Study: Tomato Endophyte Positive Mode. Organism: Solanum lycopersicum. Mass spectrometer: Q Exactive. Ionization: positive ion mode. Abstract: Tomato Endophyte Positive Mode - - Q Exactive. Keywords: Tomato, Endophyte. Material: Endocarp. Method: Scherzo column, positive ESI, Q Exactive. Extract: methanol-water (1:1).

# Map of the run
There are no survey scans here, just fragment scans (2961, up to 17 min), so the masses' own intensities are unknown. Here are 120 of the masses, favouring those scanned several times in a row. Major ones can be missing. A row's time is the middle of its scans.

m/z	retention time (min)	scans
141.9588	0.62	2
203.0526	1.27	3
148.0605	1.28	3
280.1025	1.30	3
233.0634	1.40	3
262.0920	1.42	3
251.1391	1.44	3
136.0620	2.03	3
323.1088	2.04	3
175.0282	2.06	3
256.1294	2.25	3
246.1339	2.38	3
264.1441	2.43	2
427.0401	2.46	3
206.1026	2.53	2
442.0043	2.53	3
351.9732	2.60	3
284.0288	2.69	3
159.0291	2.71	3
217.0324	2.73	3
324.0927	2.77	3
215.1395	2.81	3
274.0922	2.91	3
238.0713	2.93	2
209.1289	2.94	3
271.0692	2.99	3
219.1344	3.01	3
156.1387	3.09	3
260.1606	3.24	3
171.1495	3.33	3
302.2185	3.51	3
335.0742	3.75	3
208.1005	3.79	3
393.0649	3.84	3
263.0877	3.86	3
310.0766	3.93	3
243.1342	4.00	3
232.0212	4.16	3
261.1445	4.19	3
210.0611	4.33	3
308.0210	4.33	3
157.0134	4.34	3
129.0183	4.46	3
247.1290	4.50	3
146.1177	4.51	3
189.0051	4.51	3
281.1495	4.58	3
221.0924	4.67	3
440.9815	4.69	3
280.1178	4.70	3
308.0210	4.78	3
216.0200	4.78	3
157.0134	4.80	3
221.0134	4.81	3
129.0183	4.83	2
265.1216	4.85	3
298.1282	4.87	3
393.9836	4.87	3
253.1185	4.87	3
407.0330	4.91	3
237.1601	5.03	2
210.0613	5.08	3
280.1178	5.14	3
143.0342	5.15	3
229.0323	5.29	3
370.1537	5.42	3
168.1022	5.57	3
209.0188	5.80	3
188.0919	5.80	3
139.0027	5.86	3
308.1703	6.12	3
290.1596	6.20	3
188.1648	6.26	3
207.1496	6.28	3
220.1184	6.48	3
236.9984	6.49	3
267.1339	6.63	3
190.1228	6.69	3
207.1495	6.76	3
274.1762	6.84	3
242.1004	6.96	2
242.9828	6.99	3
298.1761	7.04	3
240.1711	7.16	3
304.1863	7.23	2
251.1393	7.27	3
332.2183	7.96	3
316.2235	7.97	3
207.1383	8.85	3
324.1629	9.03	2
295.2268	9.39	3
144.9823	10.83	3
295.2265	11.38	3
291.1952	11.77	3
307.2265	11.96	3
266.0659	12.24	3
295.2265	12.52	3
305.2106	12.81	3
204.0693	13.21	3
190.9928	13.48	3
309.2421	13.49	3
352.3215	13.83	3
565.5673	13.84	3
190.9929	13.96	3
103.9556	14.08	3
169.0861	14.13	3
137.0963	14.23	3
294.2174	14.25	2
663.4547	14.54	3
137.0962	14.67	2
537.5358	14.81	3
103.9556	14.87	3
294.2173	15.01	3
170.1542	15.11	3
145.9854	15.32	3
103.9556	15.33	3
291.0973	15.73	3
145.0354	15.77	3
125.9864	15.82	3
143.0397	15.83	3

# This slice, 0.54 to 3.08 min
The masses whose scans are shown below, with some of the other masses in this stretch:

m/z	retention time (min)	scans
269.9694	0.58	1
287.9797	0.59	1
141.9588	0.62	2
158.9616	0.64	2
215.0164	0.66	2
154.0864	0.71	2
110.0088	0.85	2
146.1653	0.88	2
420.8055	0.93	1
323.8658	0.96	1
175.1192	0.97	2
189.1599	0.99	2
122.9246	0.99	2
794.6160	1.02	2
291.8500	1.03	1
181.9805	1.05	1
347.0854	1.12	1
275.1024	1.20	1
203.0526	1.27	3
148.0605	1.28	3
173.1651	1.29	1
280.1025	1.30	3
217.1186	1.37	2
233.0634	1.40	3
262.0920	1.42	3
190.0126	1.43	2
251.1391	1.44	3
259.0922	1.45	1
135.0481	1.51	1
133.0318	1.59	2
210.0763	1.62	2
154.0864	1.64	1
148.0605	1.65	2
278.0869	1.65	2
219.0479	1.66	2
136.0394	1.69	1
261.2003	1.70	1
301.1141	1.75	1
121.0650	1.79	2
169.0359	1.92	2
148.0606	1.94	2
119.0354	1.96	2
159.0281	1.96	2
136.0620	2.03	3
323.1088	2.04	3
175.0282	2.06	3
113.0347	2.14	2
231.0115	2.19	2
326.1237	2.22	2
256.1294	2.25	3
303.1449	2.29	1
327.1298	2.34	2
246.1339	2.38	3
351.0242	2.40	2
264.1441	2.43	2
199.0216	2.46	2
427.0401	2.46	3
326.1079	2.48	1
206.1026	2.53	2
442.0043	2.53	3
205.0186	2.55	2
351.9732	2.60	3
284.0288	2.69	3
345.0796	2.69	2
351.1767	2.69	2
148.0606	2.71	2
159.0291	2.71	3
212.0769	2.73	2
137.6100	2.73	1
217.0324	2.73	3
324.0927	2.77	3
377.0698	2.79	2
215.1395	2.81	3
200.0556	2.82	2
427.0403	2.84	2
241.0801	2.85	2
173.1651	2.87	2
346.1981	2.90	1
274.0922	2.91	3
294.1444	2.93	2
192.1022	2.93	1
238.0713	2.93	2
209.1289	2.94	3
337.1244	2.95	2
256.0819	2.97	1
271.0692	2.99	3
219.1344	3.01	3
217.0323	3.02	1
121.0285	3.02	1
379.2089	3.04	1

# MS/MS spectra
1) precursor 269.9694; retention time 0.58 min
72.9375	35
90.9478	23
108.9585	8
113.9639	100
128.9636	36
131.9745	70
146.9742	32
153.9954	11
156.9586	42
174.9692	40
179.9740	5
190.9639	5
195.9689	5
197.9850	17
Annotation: Likely inorganic or metal-containing ion. Estimated probability 0.80.

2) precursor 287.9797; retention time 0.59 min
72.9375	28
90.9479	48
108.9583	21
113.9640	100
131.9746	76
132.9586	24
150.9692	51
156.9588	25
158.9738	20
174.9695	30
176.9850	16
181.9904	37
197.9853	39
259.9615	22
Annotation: Likely inorganic or metal-containing ion. Estimated probability 0.80.

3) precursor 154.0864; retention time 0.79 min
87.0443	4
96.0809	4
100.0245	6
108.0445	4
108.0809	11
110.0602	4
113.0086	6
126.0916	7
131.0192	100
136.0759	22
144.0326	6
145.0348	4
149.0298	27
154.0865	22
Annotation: The ion is C8H12NO2+. This scan alone may not settle the call. Some main peaks are unassigned, so the spectrum may be mixed.

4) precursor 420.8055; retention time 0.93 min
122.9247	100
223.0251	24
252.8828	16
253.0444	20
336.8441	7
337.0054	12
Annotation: Likely inorganic or metal-containing ion. Estimated probability 0.80.

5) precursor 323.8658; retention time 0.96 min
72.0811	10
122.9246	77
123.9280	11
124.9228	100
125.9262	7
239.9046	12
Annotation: Likely inorganic or metal-containing ion. Estimated probability 0.80.

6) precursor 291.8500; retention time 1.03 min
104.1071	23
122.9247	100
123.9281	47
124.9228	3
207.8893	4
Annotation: Likely inorganic or metal-containing ion. Estimated probability 0.80.

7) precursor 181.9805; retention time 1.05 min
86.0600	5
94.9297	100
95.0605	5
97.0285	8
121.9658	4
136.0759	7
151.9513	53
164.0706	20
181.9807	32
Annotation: Likely inorganic or metal-containing ion. Estimated probability 0.80.

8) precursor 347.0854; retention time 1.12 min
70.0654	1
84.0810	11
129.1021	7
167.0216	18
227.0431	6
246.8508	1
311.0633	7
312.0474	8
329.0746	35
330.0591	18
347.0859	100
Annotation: Tentatively NC(=O)CCC(NCC(=O)C(O)C(O)C(O)CO)C(=O)O or a related isomer (C11H20N2O8, [M+K]+). This ion alone may not settle the call. Estimated probability 0.51.
Peaks: 347.0859: C11H20KN2O8+ precursor; 330.0591: C11H17KNO8+ (loss of NH3); 329.0746: C11H18KN2O7+ (loss of H2O); 312.0474: C11H15KNO7+ (loss of H2O + NH3); 311.0633: C11H16KN2O6+ (loss of 2 H2O); 227.0431: C7H12KN2O4+; 167.0216: C5H8KN2O2+; 129.1021: C6H13N2O+; 84.0810: C5H10N+

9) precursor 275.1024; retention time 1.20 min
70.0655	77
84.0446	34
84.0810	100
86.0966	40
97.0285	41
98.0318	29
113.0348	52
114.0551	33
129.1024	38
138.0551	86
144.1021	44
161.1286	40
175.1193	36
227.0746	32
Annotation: Ion formula probably C14H15N2O4+. This scan alone may not settle the call. Estimated probability 0.84.
Peaks: 138.0551: C7H8NO2+; 114.0551: C5H8NO2+; 113.0348: C4H5N2O2+; 97.0285: C5H5O2+; 84.0810: C5H10N+; 84.0446: C4H6NO+; 70.0655: C4H8N+

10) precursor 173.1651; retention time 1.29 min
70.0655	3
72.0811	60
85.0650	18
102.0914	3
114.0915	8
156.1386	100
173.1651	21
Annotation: Likely formula C9H20N2O ([M+H]+, ion C9H21N2O+). Estimated probability 0.99.
Peaks: 173.1651: C9H21N2O+ precursor; 156.1386: C9H18NO+ (loss of NH3); 114.0915: C6H12NO+ (loss of C3H9N); 85.0650: C5H9O+ (loss of C4H12N2); 72.0811: C4H10N+

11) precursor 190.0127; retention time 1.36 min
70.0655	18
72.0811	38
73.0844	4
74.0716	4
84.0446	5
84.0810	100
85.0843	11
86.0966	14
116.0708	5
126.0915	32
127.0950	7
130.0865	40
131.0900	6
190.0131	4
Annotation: Ion formula probably C5H5KN5O+. This ion alone may not settle the call. Some main peaks are unassigned, so the spectrum may be mixed.

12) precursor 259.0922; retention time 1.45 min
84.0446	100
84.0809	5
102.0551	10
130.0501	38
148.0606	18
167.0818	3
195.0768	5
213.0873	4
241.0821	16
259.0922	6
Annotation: Tentatively Glu-glu, NC(CCC(=O)O)C(=O)NC(CCC(=O)O)C(=O)O or a related isomer (C10H16N2O7, [M+H-H2O]+). Estimated probability 0.52.
Peaks: 259.0922: C10H15N2O6+ precursor; 241.0821: C10H13N2O5+ (loss of H2O); 213.0873: C9H13N2O4+ (loss of CH2O2); 195.0768: C9H11N2O3+ (loss of CH2O2 + H2O); 148.0606: C5H10NO4+; 130.0501: C5H8NO3+; 102.0551: C4H8NO2+; 84.0809: C5H10N+; 84.0446: C4H6NO+
Ranked candidates: Glu-glu, NC(CCC(=O)O)C(=O)NC(CCC(=O)O)C(=O)O as [M+H-H2O]+: 33%; PyroGlu-Glu, O=C(O)CCC(NC(=O)C1CCC(=O)N1)C(=O)O as [M+H]+: 17%; .gamma.-Glutamyl-L-glutamic Acid, NC(CCC(=O)NC(CCC(=O)O)C(=O)O)C(=O)O as [M+H-H2O]+: 8%; something else: 42%

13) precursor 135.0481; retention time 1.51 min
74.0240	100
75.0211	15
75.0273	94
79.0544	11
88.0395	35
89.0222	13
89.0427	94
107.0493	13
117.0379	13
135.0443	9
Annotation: The ion is C4H8NO4+. The selected precursor is its M+1 isotope peak.

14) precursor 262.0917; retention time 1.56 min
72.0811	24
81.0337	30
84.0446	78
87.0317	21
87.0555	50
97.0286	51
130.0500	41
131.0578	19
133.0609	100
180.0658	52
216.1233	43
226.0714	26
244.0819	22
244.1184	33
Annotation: The ion is C10H16NO7+. Estimated probability 0.94.
Peaks: 244.0819: C10H14NO6+ (loss of H2O); 226.0714: C10H12NO5+ (loss of 2 H2O); 180.0658: C9H10NO3+; 130.0500: C5H8NO3+; 97.0286: C5H5O2+; 84.0446: C4H6NO+; 81.0337: C5H5O+; 72.0811: C4H10N+

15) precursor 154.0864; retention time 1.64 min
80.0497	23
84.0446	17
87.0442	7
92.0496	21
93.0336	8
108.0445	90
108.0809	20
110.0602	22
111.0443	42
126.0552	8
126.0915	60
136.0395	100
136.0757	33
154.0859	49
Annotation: The ion is C8H12NO2+. Estimated probability 1.00.
Peaks: 154.0859: C8H12NO2+ precursor; 136.0757: C8H10NO+ (loss of H2O); 126.0915: C7H12NO+ (loss of CO); 126.0552: C6H8NO2+ (loss of C2H4); 111.0443: C6H7O2+ (loss of C2H5N); 110.0602: C6H8NO+ (loss of C2H4O); 108.0809: C7H10N+ (loss of CH2O2); 108.0445: C6H6NO+ (loss of C2H6O); 93.0336: C6H5O+ (loss of C2H7NO); 92.0496: C6H6N+ (loss of C2H6O2); 87.0442: C4H7O2+ (loss of C4H5N); 84.0446: C4H6NO+ (loss of C4H6O); 80.0497: C5H6N+ (loss of C3H6O2)

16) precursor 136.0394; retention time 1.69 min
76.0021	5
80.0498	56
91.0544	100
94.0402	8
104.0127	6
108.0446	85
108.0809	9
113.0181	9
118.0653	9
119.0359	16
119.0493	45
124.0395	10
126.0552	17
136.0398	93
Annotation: The ion is C7H6NO2+.

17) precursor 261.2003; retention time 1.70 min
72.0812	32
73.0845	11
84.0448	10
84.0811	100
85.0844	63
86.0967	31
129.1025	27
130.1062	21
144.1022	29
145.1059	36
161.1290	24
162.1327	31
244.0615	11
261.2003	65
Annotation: Tentatively H-Lys-Leu-OH, CC(C)CC(NC(=O)C(N)CCCCN)C(=O)O or a related isomer (C12H25N3O3, [M+H]+). Estimated probability 0.53. Class: Carboxylic acids and derivatives. The selected precursor is its M+1 isotope peak.

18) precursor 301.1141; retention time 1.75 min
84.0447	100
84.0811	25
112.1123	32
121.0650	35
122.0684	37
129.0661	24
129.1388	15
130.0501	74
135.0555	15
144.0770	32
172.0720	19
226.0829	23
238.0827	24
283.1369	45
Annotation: Likely formula C11H16N4O6 ([M+H]+, ion C11H17N4O6+). Estimated probability 0.80.
Peaks: 238.0827: C10H12N3O4+ (loss of CH5NO2); 226.0829: C9H12N3O4+ (loss of C2H5NO2); 172.0720: C6H10N3O3+; 144.0770: C5H10N3O2+; 135.0555: C7H7N2O+; 130.0501: C5H8NO3+; 129.0661: C5H9N2O2+; 121.0650: C8H9O+; 112.1123: C7H14N+; 84.0811: C5H10N+; 84.0447: C4H6NO+
Ranked candidates for C11H16N4O6 [M+H]+: N#CCC(NC(=O)CCC(N)C(=O)O)C(=O)NCC(=O)O (in silico): 11%; something else: 89%

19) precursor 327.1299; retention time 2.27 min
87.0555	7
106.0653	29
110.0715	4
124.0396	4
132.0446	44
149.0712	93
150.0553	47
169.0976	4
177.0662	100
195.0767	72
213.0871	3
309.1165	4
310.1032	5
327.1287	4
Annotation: [M+H]+ of C13H18N4O6; best candidate, uncertain: NC(=O)CC(NC(=O)c1ccc(CCC(N)C(=O)O)[nH]1)C(=O)O. Estimated probability 0.66.
Peaks: 327.1287: C13H19N4O6+ precursor; 310.1032: C13H16N3O6+ (loss of NH3); 195.0767: C9H11N2O3+; 177.0662: C9H9N2O2+; 169.0976: C8H13N2O2+; 150.0553: C8H8NO2+; 149.0712: C8H9N2O+; 132.0446: C8H6NO+; 106.0653: C7H8N+; 87.0555: C3H7N2O+
Ranked candidates for C13H18N4O6 [M+H]+: NC(=O)CC(NC(=O)c1ccc(CCC(N)C(=O)O)[nH]1)C(=O)O: 66%; something else: 34%

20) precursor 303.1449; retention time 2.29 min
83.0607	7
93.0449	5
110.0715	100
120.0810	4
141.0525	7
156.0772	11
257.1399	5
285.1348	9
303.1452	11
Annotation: Tentatively Histidinyl-Phenylalanine, NC(Cc1cnc[nH]1)C(=O)NC(Cc1ccccc1)C(=O)O or a related isomer (C15H18N4O3, [M+H]+). Estimated probability 0.52. Class: Carboxylic acids and derivatives.
Peaks: 303.1452: C15H19N4O3+ precursor; 285.1348: C15H17N4O2+ (loss of H2O); 257.1399: C14H17N4O+ (loss of CH2O2); 156.0772: C6H10N3O2+; 110.0715: C5H8N3+; 93.0449: C5H5N2+; 83.0607: C4H7N2+
Ranked candidates for C15H18N4O3 [M+H]+: Histidinyl-Phenylalanine, NC(Cc1cnc[nH]1)C(=O)NC(Cc1ccccc1)C(=O)O: 29%; Phe-his, NC(Cc1ccccc1)C(=O)NC(Cc1cnc[nH]1)C(=O)O: 5%; something else: 66%

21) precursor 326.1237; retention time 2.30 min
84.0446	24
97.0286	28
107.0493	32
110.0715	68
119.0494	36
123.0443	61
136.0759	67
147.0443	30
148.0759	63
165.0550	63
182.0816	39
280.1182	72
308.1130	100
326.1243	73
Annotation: Likely N-Fructosyl tyrosine, O=C(O)C(Cc1ccc(O)cc1)NCC1(O)OC(CO)C(O)C1O or a close isomer (C15H21NO8, [M+H-H2O]+). Estimated probability 0.72. Class: Carboxylic acids and derivatives.
Peaks: 326.1243: C15H20NO7+ precursor; 308.1130: C15H18NO6+ (loss of H2O); 280.1182: C14H18NO5+ (loss of CH2O2); 182.0816: C9H12NO3+; 165.0550: C9H9O3+; 148.0759: C9H10NO+; 147.0443: C9H7O2+; 136.0759: C8H10NO+; 123.0443: C7H7O2+; 119.0494: C8H7O+; 107.0493: C7H7O+; 97.0286: C5H5O2+; 84.0446: C4H6NO+
Ranked candidates for C15H21NO8 [M+H-H2O]+: N-Fructosyl tyrosine, O=C(O)C(Cc1ccc(O)cc1)NCC1(O)OC(CO)C(O)C1O: 25%; N-(1-deoxy-fructopyranos-1-yl)-tyrosine betaine, O=C(O)C(Cc1ccc(O)cc1)NCC1(O)OCC(O)C(O)C1O: 12%; O=C(O)C(Cc1ccc(O)cc1)NCC(=O)C(O)C(O)C(O)CO: 8%; O=C(O)C(Cc1ccc(O)cc1)NC1(CO)OC(CO)C(O)C1O: 7%; something else: 48%

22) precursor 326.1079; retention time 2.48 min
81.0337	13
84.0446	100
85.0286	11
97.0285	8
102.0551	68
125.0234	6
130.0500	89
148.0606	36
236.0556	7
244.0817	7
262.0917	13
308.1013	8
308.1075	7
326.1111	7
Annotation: [M+H]+ of C11H19NO10; best candidate, uncertain: O=C(O)CCC(NC(=O)C(O)C(O)C(O)C(O)CO)C(=O)O. Estimated probability 0.67.
Peaks: 326.1111: C11H20NO10+ precursor; 262.0917: C10H16NO7+ (loss of CH2O2 + H2O); 244.0817: C10H14NO6+; 236.0556: C11H10NO5+; 148.0606: C5H10NO4+; 130.0500: C5H8NO3+; 125.0234: C6H5O3+; 102.0551: C4H8NO2+; 97.0285: C5H5O2+; 85.0286: C4H5O2+; 84.0446: C4H6NO+; 81.0337: C5H5O+
Ranked candidates for C11H19NO10 [M+H]+: O=C(O)CCC(NC(=O)C(O)C(O)C(O)C(O)CO)C(=O)O: 67%; something else: 33%

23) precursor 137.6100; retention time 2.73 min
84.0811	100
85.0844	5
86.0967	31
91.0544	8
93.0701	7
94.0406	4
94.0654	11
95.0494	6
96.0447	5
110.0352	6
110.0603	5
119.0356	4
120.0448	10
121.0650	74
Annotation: Unassigned.

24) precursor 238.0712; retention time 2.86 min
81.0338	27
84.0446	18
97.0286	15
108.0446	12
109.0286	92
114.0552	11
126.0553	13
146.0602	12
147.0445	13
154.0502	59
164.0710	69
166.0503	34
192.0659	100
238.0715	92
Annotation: The ion is C11H12NO5+. Estimated probability 1.00.
Peaks: 238.0715: C11H12NO5+ precursor; 192.0659: C10H10NO3+ (loss of CH2O2); 166.0503: C8H8NO3+ (loss of C3H4O2); 164.0710: C9H10NO2+ (loss of C2H2O3); 154.0502: C7H8NO3+ (loss of C4H4O2); 147.0445: C9H7O2+ (loss of C2H5NO3); 146.0602: C9H8NO+ (loss of C2H4O4); 126.0553: C6H8NO2+; 114.0552: C5H8NO2+; 109.0286: C6H5O2+; 108.0446: C6H6NO+; 97.0286: C5H5O2+; 84.0446: C4H6NO+; 81.0338: C5H5O+

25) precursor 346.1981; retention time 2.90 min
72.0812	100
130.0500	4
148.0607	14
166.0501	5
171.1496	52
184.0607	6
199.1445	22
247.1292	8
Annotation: Likely formula C15H27N3O6 ([M+H]+, ion C15H28N3O6+). Estimated probability 1.00.
Peaks: 247.1292: C10H19N2O5+ (loss of C5H9NO); 199.1445: C10H19N2O2+; 184.0607: C8H10NO4+; 171.1496: C9H19N2O+; 166.0501: C8H8NO3+; 148.0607: C5H10NO4+; 72.0812: C4H10N+
Ranked candidates for C15H27N3O6 [M+H]+: Val-Val-Glu, CC(C)C(N)C(=O)NC(C(=O)NC(CCC(=O)O)C(=O)O)C(C)C: 55%; something else: 45%

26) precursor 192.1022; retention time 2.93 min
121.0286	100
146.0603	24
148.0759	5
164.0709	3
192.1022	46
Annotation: The ion is C11H14NO2+. Estimated probability 0.99.
Peaks: 192.1022: C11H14NO2+ precursor; 148.0759: C9H10NO+ (loss of C2H4O); 146.0603: C9H8NO+ (loss of C2H6O); 121.0286: C7H5O2+ (loss of C4H9N)

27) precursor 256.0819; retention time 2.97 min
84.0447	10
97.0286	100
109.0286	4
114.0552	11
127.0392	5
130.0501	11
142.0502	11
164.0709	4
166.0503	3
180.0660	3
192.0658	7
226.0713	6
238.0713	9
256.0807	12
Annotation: The ion is C11H14NO6+. Estimated probability 0.99.
Peaks: 256.0807: C11H14NO6+ precursor; 238.0713: C11H12NO5+ (loss of H2O); 226.0713: C10H12NO5+ (loss of CH2O); 192.0658: C10H10NO3+ (loss of CH2O2 + H2O); 142.0502: C6H8NO3+; 130.0501: C5H8NO3+; 127.0392: C6H7O3+; 114.0552: C5H8NO2+; 109.0286: C6H5O2+; 97.0286: C5H5O2+; 84.0447: C4H6NO+

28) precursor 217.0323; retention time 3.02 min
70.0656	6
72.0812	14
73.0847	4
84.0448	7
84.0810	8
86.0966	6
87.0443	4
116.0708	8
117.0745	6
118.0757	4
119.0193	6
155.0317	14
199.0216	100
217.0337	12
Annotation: Likely formula C6H10O7 ([M+Na]+, ion C6H10NaO7+). Estimated probability 0.96.
Peaks: 217.0337: C6H10NaO7+ precursor; 199.0216: C6H8NaO6+ (loss of H2O); 155.0317: C5H8NaO4+ (loss of CH2O3); 87.0443: C4H7O2+
Ranked candidates for C6H10O7 [M+Na]+: 2,3,4,5-tetrahydroxy-6-oxohexanoic acid, O=CC(O)C(O)C(O)C(O)C(=O)O: 32%; Glucuronic acid, O=C(O)C1OC(O)C(O)C(O)C1O: 7%; beta-fructuronic acid, O=C(O)C1OC(O)(CO)C(O)C1O: 4%; something else: 57%

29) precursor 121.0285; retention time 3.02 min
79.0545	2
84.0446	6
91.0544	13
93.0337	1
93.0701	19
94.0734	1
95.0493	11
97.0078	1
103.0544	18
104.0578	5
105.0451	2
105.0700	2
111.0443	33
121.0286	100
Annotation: The ion is C7H5O2+.

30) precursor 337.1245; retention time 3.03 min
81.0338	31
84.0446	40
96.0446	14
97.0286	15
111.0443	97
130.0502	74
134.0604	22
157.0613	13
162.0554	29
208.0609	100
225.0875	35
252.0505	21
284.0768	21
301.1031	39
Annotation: Likely formula C12H20N2O9 ([M+H]+, ion C12H21N2O9+). Estimated probability 0.97.
Peaks: 301.1031: C12H17N2O7+ (loss of 2 H2O); 284.0768: C12H14NO7+ (loss of 2 H2O + NH3); 252.0505: C11H10NO6+; 225.0875: C10H13N2O4+; 208.0609: C10H10NO4+; 162.0554: C9H8NO2+; 157.0613: C6H9N2O3+; 134.0604: C8H8NO+; 130.0502: C5H8NO3+; 111.0443: C6H7O2+; 97.0286: C5H5O2+; 96.0446: C5H6NO+; 84.0446: C4H6NO+; 81.0338: C5H5O+

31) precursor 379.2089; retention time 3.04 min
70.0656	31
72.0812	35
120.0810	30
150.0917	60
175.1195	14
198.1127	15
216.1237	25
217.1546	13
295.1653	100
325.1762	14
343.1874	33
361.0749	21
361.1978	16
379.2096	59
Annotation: Likely formula C16H30N2O8 ([M+H]+, ion C16H31N2O8+). Estimated probability 0.95.
Peaks: 379.2096: C16H31N2O8+ precursor; 361.1978: C16H29N2O7+ (loss of H2O); 343.1874: C16H27N2O6+ (loss of 2 H2O); 325.1762: C16H25N2O5+ (loss of 3 H2O); 295.1653: C15H23N2O4+; 217.1546: C10H21N2O3+; 216.1237: C10H18NO4+; 198.1127: C10H16NO3+; 150.0917: C9H12NO+; 120.0810: C8H10N+; 72.0812: C4H10N+; 70.0656: C4H8N+
Ranked candidates for C16H30N2O8 [M+H]+: CC(C)C(NC(=O)C(NCC(=O)C(O)C(O)C(O)CO)C(C)C)C(=O)O (in silico): 12%; CC(C)C(NC(=O)C(NCC1(O)OC(CO)C(O)C1O)C(C)C)C(=O)O (in silico): 4%; something else: 84%

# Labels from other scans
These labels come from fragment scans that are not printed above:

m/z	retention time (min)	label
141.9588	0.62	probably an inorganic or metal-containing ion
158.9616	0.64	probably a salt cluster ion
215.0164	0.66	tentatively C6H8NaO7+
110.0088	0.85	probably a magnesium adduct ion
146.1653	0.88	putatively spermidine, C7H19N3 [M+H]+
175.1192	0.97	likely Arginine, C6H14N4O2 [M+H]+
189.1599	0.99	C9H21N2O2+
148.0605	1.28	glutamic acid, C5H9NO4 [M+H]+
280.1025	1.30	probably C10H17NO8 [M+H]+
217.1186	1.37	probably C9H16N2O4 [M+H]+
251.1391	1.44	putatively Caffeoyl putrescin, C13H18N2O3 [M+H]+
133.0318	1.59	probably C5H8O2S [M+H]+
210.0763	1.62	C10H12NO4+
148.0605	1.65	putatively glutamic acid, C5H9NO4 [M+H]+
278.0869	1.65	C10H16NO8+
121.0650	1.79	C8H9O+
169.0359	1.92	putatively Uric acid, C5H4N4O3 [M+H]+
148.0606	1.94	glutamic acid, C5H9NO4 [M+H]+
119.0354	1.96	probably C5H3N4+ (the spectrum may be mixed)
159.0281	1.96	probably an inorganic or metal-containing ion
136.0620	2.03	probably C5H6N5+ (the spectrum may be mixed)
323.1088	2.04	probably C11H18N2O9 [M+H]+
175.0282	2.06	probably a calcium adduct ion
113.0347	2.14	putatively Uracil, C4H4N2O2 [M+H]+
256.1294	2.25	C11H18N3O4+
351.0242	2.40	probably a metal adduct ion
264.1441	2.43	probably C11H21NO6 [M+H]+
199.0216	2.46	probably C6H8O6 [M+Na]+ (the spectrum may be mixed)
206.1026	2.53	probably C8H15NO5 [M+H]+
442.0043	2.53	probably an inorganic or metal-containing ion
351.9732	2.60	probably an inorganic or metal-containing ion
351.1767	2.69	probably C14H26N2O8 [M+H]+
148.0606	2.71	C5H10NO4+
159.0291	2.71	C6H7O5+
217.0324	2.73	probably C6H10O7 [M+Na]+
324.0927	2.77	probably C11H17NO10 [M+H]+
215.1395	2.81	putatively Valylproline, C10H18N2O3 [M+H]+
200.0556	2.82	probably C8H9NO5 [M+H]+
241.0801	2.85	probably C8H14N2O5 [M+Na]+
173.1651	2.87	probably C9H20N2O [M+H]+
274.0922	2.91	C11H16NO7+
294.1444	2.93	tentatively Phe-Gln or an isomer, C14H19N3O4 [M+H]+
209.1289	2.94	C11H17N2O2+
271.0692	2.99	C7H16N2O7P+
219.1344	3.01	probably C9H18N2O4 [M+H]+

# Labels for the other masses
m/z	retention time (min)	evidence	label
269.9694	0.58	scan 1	probably an inorganic or metal-containing ion
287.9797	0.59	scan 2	probably an inorganic or metal-containing ion
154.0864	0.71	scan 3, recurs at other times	probably C8H12NO2+ (the spectrum may be mixed) (perhaps background, or a peak's tail)
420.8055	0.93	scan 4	probably an inorganic or metal-containing ion
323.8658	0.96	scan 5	probably an inorganic or metal-containing ion
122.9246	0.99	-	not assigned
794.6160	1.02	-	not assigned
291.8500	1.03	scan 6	probably an inorganic or metal-containing ion
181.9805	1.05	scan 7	probably an inorganic or metal-containing ion
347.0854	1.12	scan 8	tentatively NC(=O)CCC(NCC(=O)C(O)C(O)C(O)CO)C(=O)O or an isomer, C11H20N2O8 [M+K]+
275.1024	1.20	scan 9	tentatively C14H15N2O4+
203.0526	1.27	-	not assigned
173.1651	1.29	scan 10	probably C9H20N2O [M+H]+
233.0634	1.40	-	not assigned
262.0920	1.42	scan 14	C10H16NO7+
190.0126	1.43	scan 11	tentatively C5H5KN5O+ (the spectrum may be mixed)
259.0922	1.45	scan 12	tentatively Glu-glu or an isomer, C10H16N2O7 [M+H-H2O]+
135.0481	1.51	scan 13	perhaps an isotope peak of C4H8NO4+
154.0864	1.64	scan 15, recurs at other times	C8H12NO2+ (perhaps background, or a peak's tail)
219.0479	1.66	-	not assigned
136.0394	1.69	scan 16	probably C7H6NO2+
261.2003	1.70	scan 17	perhaps an isotope peak of C12H26N3O3+
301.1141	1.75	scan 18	probably C11H16N4O6 [M+H]+
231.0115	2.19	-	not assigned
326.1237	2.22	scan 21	likely N-Fructosyl tyrosine or an isomer, C15H21NO8 [M+H-H2O]+
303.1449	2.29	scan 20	tentatively Histidinyl-Phenylalanine or an isomer, C15H18N4O3 [M+H]+
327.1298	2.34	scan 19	tentatively NC(=O)CC(NC(=O)c1ccc(CCC(N)C(=O)O)[nH]1)C(=O)O, C13H18N4O6 [M+H]+
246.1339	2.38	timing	probably [M+H-H2O]+ of the molecule that gives 264.1441 (C11H21NO6)
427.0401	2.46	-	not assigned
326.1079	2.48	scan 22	tentatively O=C(O)CCC(NC(=O)C(O)C(O)C(O)C(O)CO)C(=O)O, C11H19NO10 [M+H]+
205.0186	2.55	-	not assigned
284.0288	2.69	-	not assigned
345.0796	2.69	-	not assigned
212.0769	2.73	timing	probably [M+NH4]+ of the molecule that gives 217.0324 (C6H10O7)
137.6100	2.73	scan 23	not assigned
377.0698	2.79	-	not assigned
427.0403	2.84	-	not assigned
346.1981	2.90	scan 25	probably C15H27N3O6 [M+H]+
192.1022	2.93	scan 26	C11H14NO2+
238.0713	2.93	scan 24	C11H12NO5+
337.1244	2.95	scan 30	probably C12H20N2O9 [M+H]+
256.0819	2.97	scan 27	C11H14NO6+
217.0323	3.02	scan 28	probably C6H10O7 [M+Na]+
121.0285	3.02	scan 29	probably C7H5O2+
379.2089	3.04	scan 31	probably C16H30N2O8 [M+H]+

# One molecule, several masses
- At 2.43 min, 2 masses probably come from one molecule, C11H21NO6: 264.1441 [M+H]+ and 246.1339 [M+H-H2O]+.
- At 2.73 min, 2 masses probably come from one molecule, C6H10O7: 217.0324 [M+Na]+ and 212.0769 [M+NH4]+.